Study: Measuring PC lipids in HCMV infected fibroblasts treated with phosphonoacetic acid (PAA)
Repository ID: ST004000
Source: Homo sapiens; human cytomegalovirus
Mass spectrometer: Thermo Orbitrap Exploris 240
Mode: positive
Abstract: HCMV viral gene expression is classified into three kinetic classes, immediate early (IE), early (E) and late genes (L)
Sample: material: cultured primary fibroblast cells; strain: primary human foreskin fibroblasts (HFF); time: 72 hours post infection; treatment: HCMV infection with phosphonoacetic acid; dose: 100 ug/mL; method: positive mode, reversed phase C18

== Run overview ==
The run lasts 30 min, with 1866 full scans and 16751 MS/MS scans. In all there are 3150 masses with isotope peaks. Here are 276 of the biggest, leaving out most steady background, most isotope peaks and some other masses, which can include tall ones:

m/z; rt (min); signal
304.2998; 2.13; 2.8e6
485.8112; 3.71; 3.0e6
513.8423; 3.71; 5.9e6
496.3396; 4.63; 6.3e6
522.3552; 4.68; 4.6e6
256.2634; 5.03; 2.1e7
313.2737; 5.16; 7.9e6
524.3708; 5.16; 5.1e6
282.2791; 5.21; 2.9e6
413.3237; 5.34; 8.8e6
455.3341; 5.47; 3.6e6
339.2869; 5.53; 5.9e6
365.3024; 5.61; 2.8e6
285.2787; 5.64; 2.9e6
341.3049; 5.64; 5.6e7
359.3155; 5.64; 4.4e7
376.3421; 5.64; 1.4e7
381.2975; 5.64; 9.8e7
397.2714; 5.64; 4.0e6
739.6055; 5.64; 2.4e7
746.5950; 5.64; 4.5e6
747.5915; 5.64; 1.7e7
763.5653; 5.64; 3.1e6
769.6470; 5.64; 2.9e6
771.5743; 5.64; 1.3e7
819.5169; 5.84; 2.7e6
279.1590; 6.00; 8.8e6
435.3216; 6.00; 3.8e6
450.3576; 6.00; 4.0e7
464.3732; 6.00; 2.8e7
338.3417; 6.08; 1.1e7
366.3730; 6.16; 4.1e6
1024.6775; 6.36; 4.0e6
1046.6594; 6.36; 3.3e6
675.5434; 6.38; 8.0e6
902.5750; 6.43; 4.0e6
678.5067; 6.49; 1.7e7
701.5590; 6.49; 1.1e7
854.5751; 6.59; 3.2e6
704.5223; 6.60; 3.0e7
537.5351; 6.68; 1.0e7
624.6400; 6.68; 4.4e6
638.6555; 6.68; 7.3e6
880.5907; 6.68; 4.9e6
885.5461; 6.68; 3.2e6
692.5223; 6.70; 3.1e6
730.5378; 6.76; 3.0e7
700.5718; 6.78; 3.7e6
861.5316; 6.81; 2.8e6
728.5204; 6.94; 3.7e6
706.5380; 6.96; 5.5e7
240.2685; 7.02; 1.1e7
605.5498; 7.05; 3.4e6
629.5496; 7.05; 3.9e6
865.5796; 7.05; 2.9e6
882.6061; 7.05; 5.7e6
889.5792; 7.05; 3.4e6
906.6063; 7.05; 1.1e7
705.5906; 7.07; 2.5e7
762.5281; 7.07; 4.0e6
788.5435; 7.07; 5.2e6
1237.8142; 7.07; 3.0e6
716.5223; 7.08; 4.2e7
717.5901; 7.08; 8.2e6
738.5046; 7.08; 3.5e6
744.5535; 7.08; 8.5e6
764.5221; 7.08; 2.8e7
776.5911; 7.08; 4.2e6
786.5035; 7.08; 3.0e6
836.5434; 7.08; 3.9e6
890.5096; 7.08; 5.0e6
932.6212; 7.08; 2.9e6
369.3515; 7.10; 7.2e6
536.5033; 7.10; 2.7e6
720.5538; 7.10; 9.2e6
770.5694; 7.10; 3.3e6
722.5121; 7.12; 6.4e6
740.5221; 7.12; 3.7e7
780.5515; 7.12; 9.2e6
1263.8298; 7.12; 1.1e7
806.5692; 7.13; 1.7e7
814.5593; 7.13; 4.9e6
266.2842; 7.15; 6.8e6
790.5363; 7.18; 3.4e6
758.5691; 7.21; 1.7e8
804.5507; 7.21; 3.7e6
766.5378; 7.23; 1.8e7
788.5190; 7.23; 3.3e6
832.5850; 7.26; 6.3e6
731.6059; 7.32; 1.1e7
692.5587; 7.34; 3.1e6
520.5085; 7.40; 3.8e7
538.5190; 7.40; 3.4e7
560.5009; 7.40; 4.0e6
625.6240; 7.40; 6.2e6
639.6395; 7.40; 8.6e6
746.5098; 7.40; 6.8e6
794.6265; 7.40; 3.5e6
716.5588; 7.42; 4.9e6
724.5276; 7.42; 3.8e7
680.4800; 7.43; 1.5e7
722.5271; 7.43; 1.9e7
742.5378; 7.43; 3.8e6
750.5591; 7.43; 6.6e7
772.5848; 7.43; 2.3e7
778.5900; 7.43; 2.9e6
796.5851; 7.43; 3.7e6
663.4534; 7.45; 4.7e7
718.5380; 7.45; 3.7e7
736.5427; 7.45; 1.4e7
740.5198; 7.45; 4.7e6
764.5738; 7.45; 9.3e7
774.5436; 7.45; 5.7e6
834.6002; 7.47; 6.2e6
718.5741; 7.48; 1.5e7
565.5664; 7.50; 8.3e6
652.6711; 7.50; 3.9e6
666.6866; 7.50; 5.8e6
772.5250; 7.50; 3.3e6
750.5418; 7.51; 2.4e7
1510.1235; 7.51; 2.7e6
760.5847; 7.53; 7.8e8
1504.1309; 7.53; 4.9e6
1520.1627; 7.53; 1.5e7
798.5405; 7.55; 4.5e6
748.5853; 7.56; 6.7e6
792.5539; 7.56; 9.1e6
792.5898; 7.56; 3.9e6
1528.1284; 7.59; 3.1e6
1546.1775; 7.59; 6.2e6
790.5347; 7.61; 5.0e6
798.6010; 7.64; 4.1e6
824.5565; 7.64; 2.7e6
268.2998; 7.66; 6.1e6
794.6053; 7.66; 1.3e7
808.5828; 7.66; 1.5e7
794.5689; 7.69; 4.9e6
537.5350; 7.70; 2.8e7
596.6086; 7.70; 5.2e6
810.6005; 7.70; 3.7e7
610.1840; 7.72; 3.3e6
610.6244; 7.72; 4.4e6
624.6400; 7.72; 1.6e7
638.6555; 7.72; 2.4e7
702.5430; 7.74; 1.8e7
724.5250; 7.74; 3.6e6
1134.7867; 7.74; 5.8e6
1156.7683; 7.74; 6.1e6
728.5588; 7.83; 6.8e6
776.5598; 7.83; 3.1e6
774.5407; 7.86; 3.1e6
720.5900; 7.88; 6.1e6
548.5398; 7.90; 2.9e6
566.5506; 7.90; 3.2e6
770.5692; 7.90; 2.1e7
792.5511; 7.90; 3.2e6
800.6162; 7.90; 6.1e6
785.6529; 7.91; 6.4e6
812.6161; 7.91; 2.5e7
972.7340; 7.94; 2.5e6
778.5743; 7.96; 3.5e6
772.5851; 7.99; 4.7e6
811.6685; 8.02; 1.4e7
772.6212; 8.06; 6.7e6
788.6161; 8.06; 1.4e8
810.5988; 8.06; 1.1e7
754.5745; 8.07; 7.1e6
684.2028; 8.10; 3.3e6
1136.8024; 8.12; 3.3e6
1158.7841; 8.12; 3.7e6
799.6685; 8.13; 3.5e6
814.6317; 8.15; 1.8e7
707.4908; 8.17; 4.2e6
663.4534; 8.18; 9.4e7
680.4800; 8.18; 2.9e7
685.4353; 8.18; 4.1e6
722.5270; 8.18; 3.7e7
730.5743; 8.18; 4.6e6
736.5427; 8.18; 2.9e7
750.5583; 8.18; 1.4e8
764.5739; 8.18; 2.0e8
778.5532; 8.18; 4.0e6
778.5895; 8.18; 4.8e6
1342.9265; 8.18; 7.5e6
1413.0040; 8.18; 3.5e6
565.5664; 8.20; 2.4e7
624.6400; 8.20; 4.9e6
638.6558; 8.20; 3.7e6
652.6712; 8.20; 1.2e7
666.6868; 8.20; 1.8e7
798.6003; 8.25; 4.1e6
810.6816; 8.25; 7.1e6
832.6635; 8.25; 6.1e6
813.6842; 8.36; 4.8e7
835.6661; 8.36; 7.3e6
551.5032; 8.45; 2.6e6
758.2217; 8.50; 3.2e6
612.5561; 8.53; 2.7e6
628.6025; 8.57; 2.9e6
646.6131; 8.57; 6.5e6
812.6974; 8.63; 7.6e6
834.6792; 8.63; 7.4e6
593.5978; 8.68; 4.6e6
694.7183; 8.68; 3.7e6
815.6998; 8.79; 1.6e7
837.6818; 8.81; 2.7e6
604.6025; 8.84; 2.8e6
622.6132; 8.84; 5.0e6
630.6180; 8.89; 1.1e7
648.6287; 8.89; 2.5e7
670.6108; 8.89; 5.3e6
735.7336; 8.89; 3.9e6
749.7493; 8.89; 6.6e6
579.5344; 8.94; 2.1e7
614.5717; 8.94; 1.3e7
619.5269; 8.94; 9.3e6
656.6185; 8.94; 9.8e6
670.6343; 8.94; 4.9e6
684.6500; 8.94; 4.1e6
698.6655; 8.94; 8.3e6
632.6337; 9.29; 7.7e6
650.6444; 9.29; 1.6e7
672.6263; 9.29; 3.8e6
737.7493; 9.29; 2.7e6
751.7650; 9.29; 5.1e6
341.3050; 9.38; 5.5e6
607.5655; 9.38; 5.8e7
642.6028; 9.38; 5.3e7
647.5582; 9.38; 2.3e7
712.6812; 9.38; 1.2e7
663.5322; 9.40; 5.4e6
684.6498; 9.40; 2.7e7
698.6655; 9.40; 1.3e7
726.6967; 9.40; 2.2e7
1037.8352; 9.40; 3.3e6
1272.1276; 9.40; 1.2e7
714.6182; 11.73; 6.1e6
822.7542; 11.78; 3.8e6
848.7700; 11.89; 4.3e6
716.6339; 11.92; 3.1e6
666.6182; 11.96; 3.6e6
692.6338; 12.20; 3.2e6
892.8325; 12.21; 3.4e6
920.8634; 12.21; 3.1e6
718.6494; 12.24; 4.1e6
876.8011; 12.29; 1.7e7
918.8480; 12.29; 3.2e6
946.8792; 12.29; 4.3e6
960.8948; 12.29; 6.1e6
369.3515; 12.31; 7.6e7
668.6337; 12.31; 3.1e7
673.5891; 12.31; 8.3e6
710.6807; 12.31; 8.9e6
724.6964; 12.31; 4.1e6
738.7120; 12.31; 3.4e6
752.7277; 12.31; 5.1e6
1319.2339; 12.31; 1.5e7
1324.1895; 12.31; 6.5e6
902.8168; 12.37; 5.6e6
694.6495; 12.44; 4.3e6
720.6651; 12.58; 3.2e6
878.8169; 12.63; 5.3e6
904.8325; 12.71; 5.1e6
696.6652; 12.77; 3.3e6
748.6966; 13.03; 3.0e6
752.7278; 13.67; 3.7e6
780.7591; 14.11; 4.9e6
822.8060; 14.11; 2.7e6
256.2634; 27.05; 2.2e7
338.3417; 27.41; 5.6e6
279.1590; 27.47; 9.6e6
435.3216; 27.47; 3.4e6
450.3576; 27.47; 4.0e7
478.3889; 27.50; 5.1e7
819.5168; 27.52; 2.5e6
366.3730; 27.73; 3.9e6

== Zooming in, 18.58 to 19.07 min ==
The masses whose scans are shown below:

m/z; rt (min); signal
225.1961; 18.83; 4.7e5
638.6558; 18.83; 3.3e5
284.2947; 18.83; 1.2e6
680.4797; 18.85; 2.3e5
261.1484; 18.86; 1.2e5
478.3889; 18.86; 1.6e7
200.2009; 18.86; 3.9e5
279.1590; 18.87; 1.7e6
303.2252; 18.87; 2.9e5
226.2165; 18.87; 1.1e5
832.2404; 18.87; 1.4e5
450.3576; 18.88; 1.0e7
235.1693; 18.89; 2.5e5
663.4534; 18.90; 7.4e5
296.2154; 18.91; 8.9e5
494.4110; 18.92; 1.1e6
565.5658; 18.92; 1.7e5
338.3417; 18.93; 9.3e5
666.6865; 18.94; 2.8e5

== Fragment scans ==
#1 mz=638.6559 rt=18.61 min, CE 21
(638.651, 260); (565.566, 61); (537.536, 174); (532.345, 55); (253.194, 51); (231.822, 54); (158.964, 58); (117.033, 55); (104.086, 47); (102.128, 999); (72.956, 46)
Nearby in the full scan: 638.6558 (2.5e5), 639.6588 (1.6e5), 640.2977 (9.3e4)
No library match. Candidate ion formulas, none certain: C40H84N3O2+, score 0.52. Under C40H84N3O2+: peaks explained: 565.566 C36H73N2O2+, 537.536 C34H69N2O2+, 102.128 C6H16N+.

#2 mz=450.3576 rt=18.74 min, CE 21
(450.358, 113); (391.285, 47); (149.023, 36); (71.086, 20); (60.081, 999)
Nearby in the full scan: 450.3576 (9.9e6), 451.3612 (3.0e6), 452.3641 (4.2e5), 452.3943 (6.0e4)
The ion is C27H48NO4+. (p = 0.97).
Peaks:
  450.358: C27H48NO4+ precursor
  391.285: C24H39O4+ loss of C3H9N
  60.081: C3H10N+

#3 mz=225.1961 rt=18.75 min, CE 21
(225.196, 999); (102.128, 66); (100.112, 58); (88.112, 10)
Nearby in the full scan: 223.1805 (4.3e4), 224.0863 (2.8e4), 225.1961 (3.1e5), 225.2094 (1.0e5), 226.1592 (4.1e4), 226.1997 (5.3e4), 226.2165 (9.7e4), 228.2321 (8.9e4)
[M+H]+ of C13H24N2O: Dicyclohexylurea, O=C(NC1CCCCC1)NC1CCCCC1. (p = 0.92).
Ranked candidates for C13H24N2O [M+H]+:
  0.92 Dicyclohexylurea, O=C(NC1CCCCC1)NC1CCCCC1
  0.08 none of these
Peaks:
  225.196: C13H25N2O+ precursor
  102.128: C6H16N+
  100.112: C6H14N+ (piece *NC1CCCCC1)
  88.112: C5H14N+

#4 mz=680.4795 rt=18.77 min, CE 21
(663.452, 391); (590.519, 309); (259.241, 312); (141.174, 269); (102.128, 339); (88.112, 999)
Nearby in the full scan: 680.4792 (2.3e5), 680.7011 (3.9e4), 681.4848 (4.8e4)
The ion is C42H67NO4P+. This ion alone may not settle the call. (p = 0.93).
Peaks:
  663.452: C42H64O4P+ loss of NH3

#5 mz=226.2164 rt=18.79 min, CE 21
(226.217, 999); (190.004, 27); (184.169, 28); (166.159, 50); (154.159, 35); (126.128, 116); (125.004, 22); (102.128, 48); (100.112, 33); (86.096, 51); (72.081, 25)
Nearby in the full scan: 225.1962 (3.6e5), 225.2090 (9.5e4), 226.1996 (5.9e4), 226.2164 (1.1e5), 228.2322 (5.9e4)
Ion formula probably C14H28NO+. (p = 0.84).
Peaks:
  226.217: C14H28NO+ precursor
  184.169: C11H22NO+ loss of C3H6
  166.159: C11H20N+ loss of C3H8O
  154.159: C10H20N+ loss of C4H8O
  126.128: C8H16N+
  102.128: C6H16N+
  100.112: C6H14N+
  86.096: C5H12N+
  72.081: C4H10N+

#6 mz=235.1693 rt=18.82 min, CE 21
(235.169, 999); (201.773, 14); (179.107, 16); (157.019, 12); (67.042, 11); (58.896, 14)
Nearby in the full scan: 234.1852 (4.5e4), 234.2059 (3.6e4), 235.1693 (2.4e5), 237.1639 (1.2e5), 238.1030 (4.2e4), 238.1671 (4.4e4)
Ion formula probably C15H23O2+.

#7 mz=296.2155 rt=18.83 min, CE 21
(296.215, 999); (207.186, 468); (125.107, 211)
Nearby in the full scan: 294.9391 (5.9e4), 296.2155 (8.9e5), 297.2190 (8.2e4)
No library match. Candidate ion formulas, none certain: C16H30N3S+, score 0.82. If right, neutral C16H29N3S, [M+H]+. Under C16H30N3S+: fragments: 207.186 C13H23N2+, 125.107 C7H13N2+.

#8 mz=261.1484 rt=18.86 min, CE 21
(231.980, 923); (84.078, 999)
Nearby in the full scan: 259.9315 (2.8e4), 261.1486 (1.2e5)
Ion formula probably C16H21O3+. A better scan would help confirm this.

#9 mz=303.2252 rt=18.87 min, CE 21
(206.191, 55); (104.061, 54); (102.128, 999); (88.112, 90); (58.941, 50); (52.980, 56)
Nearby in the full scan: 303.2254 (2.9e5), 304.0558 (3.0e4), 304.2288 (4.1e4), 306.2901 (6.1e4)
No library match. No confident formula.

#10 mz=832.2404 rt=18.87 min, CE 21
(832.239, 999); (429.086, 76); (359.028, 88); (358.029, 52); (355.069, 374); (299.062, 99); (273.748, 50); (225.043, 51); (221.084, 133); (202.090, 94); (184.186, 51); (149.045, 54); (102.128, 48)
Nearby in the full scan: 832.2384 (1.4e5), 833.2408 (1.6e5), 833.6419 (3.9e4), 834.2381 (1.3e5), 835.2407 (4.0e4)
Likely siloxane background ion. (p = 0.95)

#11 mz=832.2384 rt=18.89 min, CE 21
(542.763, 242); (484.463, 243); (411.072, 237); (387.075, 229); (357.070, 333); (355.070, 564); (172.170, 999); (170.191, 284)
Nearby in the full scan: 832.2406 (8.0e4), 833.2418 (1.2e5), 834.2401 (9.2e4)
Likely siloxane background ion. A better scan would help confirm this. (p = 0.93)

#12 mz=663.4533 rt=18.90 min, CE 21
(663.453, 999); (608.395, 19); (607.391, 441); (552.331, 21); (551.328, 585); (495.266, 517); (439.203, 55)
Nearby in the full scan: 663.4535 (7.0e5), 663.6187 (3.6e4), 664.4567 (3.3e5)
Likely Tris(2,4-di-tert-butylphenyl)phosphate, CC(C)(C)c1ccc(OP(=O)(Oc2ccc(C(C)(C)C)cc2C(C)(C)C)Oc2ccc(C(C)(C)C)cc2C(C)(C)C)c(C(C)(C)C)c1 (C42H63O4P, [M+H]+). (p = 0.81).
Ranked candidates for C42H63O4P [M+H]+:
  0.81 Tris(2,4-di-tert-butylphenyl)phosphate, CC(C)(C)c1ccc(OP(=O)(Oc2ccc(C(C)(C)C)cc2C(C)(C)C)Oc2ccc(C(C)(C)C)cc2C(C)(C)C)c(C(C)(C)C)c1
  0.19 none of these
Peaks:
  663.453: C42H64O4P+ precursor
  607.391: C38H56O4P+ loss of C4H8
  551.328: C34H48O4P+
  495.266: C30H40O4P+
  439.203: C26H32O4P+

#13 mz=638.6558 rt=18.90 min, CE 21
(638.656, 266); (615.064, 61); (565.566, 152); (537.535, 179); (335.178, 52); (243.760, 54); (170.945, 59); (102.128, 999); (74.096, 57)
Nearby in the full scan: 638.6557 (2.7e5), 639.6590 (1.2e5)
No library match. Candidate ion formulas, none certain: C40H84N3O2+, score 0.50. Under C40H84N3O2+: assigned product ions: 565.566 C36H73N2O2+, 537.535 C34H69N2O2+, 102.128 C6H16N+, 74.096 C4H12N+.

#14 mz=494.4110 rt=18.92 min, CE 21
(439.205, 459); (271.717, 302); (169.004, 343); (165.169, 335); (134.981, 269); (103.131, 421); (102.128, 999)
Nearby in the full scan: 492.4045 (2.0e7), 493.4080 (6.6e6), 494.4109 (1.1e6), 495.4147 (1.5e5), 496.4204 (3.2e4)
Ion formula probably C30H54NO4+. The selected precursor is its M+2 isotope peak.

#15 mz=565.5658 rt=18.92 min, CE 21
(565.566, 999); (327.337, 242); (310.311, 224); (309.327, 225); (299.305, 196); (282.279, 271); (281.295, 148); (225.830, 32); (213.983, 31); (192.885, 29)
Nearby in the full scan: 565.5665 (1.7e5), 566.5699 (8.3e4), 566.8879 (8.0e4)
[M+H]+ of C36H72N2O2; probably N-[2-(hexadecanoylamino)ethyl]octadecanamide, CCCCCCCCCCCCCCCCCC(=O)NCCNC(=O)CCCCCCCCCCCCCCC or a near isomer. (p = 0.72).
Peaks:
  565.566: C36H73N2O2+ precursor
  327.337: C20H43N2O+
  310.311: C20H40NO+
  309.327: C20H41N2+
  299.305: C18H39N2O+
  282.279: C18H36NO+
  281.295: C18H37N2+

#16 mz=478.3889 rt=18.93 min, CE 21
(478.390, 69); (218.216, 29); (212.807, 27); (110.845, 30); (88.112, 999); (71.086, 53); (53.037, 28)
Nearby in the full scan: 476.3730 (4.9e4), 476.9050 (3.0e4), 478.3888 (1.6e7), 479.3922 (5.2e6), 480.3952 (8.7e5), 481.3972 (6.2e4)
Ion formula probably C29H52NO4+. (p = 0.74). Class: Steroids and steroid derivatives.
Peaks:
  478.390: C29H52NO4+ precursor
  88.112: C5H14N+
  71.086: C5H11+

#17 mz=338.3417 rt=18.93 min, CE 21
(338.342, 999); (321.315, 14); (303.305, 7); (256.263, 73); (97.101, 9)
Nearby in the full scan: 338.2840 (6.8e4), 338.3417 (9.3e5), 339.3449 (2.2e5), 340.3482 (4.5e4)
Ion C22H44NO+, likely [M+H]+ of C22H43NO; structure open. (p = 0.75).
Ranked candidates for C22H43NO [M+H]+:
  0.11 N-cyclohexylhexadecanamide, CCCCCCCCCCCCCCCC(=O)NC1CCCCC1
  0.89 none of these
Peaks:
  338.342: C22H44NO+ precursor
  321.315: C22H41O+ loss of NH3
  303.305: C22H39+ loss of H2O + NH3
  256.263: C16H34NO+ loss of C6H10
  97.101: C7H13+

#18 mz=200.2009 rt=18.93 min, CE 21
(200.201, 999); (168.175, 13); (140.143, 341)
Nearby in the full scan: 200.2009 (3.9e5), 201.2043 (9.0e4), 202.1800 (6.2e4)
Ion C12H26NO+, likely [M+H]+ of C12H25NO; structure open. (p = 0.88).
Peaks:
  200.201: C12H26NO+ precursor
  140.143: C9H18N+ loss of C3H8O

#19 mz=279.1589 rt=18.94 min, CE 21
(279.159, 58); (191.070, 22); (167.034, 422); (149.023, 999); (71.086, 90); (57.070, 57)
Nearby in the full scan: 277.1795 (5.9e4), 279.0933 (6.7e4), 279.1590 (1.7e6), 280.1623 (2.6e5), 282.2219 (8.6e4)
[M+H]+ of C16H22O4; best candidate, uncertain: MEHP, CCCCC(CC)COC(=O)c1ccccc1C(=O)O. (p = 0.67).
Ranked candidates for C16H22O4 [M+H]+:
  0.67 MEHP, CCCCC(CC)COC(=O)c1ccccc1C(=O)O
  0.04 Octyl hydrogen phthalate, CCCCCCCCOC(=O)c1ccccc1C(=O)O
  0.29 none of these
Peaks:
  279.159: C16H23O4+ precursor
  167.034: C8H7O4+
  149.023: C8H5O3+
  71.086: C5H11+
  57.070: C4H9+

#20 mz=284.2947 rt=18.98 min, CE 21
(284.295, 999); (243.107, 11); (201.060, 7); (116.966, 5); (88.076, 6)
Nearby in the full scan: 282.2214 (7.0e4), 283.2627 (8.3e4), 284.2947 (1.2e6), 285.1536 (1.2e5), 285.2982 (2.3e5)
Ion formula probably C18H38NO+. A better scan would help confirm this.

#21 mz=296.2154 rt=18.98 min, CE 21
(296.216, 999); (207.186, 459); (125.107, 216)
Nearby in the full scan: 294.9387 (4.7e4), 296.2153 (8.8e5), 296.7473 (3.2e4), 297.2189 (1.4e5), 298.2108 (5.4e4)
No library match. Candidate ion formulas, none certain: C16H30N3S+, score 0.89. If right, neutral C16H29N3S, [M+H]+. Under C16H30N3S+: assigned ions: 207.186 C13H23N2+, 125.107 C7H13N2+.

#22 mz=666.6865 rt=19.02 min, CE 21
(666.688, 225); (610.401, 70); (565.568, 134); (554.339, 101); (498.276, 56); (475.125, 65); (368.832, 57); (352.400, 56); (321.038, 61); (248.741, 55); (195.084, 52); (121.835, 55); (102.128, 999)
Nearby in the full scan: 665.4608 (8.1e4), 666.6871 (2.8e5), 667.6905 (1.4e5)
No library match. Candidate ion formulas, none certain: C42H88N3O2+, score 0.10.

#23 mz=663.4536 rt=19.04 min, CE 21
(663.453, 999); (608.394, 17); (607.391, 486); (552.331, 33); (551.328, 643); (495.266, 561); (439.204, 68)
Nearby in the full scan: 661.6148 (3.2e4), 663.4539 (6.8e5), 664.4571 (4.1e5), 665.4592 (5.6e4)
Likely Tris(2,4-di-tert-butylphenyl)phosphate, CC(C)(C)c1ccc(OP(=O)(Oc2ccc(C(C)(C)C)cc2C(C)(C)C)Oc2ccc(C(C)(C)C)cc2C(C)(C)C)c(C(C)(C)C)c1 (C42H63O4P, [M+H]+). (p = 0.81). Class: Organic phosphoric acids and derivatives.
Ranked candidates for C42H63O4P [M+H]+:
  0.81 Tris(2,4-di-tert-butylphenyl)phosphate, CC(C)(C)c1ccc(OP(=O)(Oc2ccc(C(C)(C)C)cc2C(C)(C)C)Oc2ccc(C(C)(C)C)cc2C(C)(C)C)c(C(C)(C)C)c1
  0.19 none of these
Peaks:
  663.453: C42H64O4P+ precursor
  607.391: C38H56O4P+ loss of C4H8
  551.328: C34H48O4P+
  495.266: C30H40O4P+
  439.204: C26H32O4P+

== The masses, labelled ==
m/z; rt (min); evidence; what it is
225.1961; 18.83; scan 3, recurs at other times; Dicyclohexylurea, C13H24N2O [M+H]+, usually a lab contaminant (perhaps background, or a peak's tail)
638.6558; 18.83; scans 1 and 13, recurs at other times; unknown (perhaps background, or a peak's tail)
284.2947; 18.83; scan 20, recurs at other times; tentatively C18H38NO+ (perhaps background, or a peak's tail)
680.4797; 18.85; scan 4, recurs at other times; probably C42H67NO4P+ (perhaps background, or a peak's tail)
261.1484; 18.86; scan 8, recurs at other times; tentatively C16H21O3+ (perhaps background, or a peak's tail)
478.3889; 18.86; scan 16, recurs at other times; tentatively C29H52NO4+ (perhaps background, or a peak's tail)
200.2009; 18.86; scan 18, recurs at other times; probably C12H25NO [M+H]+ (perhaps background, or a peak's tail)
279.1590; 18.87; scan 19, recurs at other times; tentatively MEHP, C16H22O4 [M+H]+, usually a lab contaminant (perhaps background, or a peak's tail)
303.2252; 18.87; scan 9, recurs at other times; unknown (perhaps background, or a peak's tail)
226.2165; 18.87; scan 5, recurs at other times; tentatively C14H28NO+ (perhaps background, or a peak's tail)
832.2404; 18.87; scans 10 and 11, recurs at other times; probably a siloxane background ion (perhaps background, or a peak's tail)
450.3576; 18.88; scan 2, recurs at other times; C27H48NO4+ (perhaps background, or a peak's tail)
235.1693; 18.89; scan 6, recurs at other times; tentatively C15H23O2+ (perhaps background, or a peak's tail)
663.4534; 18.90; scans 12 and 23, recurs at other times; likely Tris(2,4-di-tert-butylphenyl)phosphate, C42H63O4P [M+H]+, usually a lab contaminant (perhaps background, or a peak's tail)
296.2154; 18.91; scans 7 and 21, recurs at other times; unknown (perhaps background, or a peak's tail)
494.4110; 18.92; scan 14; perhaps an isotope peak of C30H54NO4+
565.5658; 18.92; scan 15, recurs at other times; likely N-[2-(hexadecanoylamino)ethyl]octadecanamide or an isomer, C36H72N2O2 [M+H]+, usually a lab contaminant (perhaps background, or a peak's tail)
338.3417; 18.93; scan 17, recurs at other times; probably C22H43NO [M+H]+ (perhaps background, or a peak's tail)
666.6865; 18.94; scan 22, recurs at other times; unknown (perhaps background, or a peak's tail)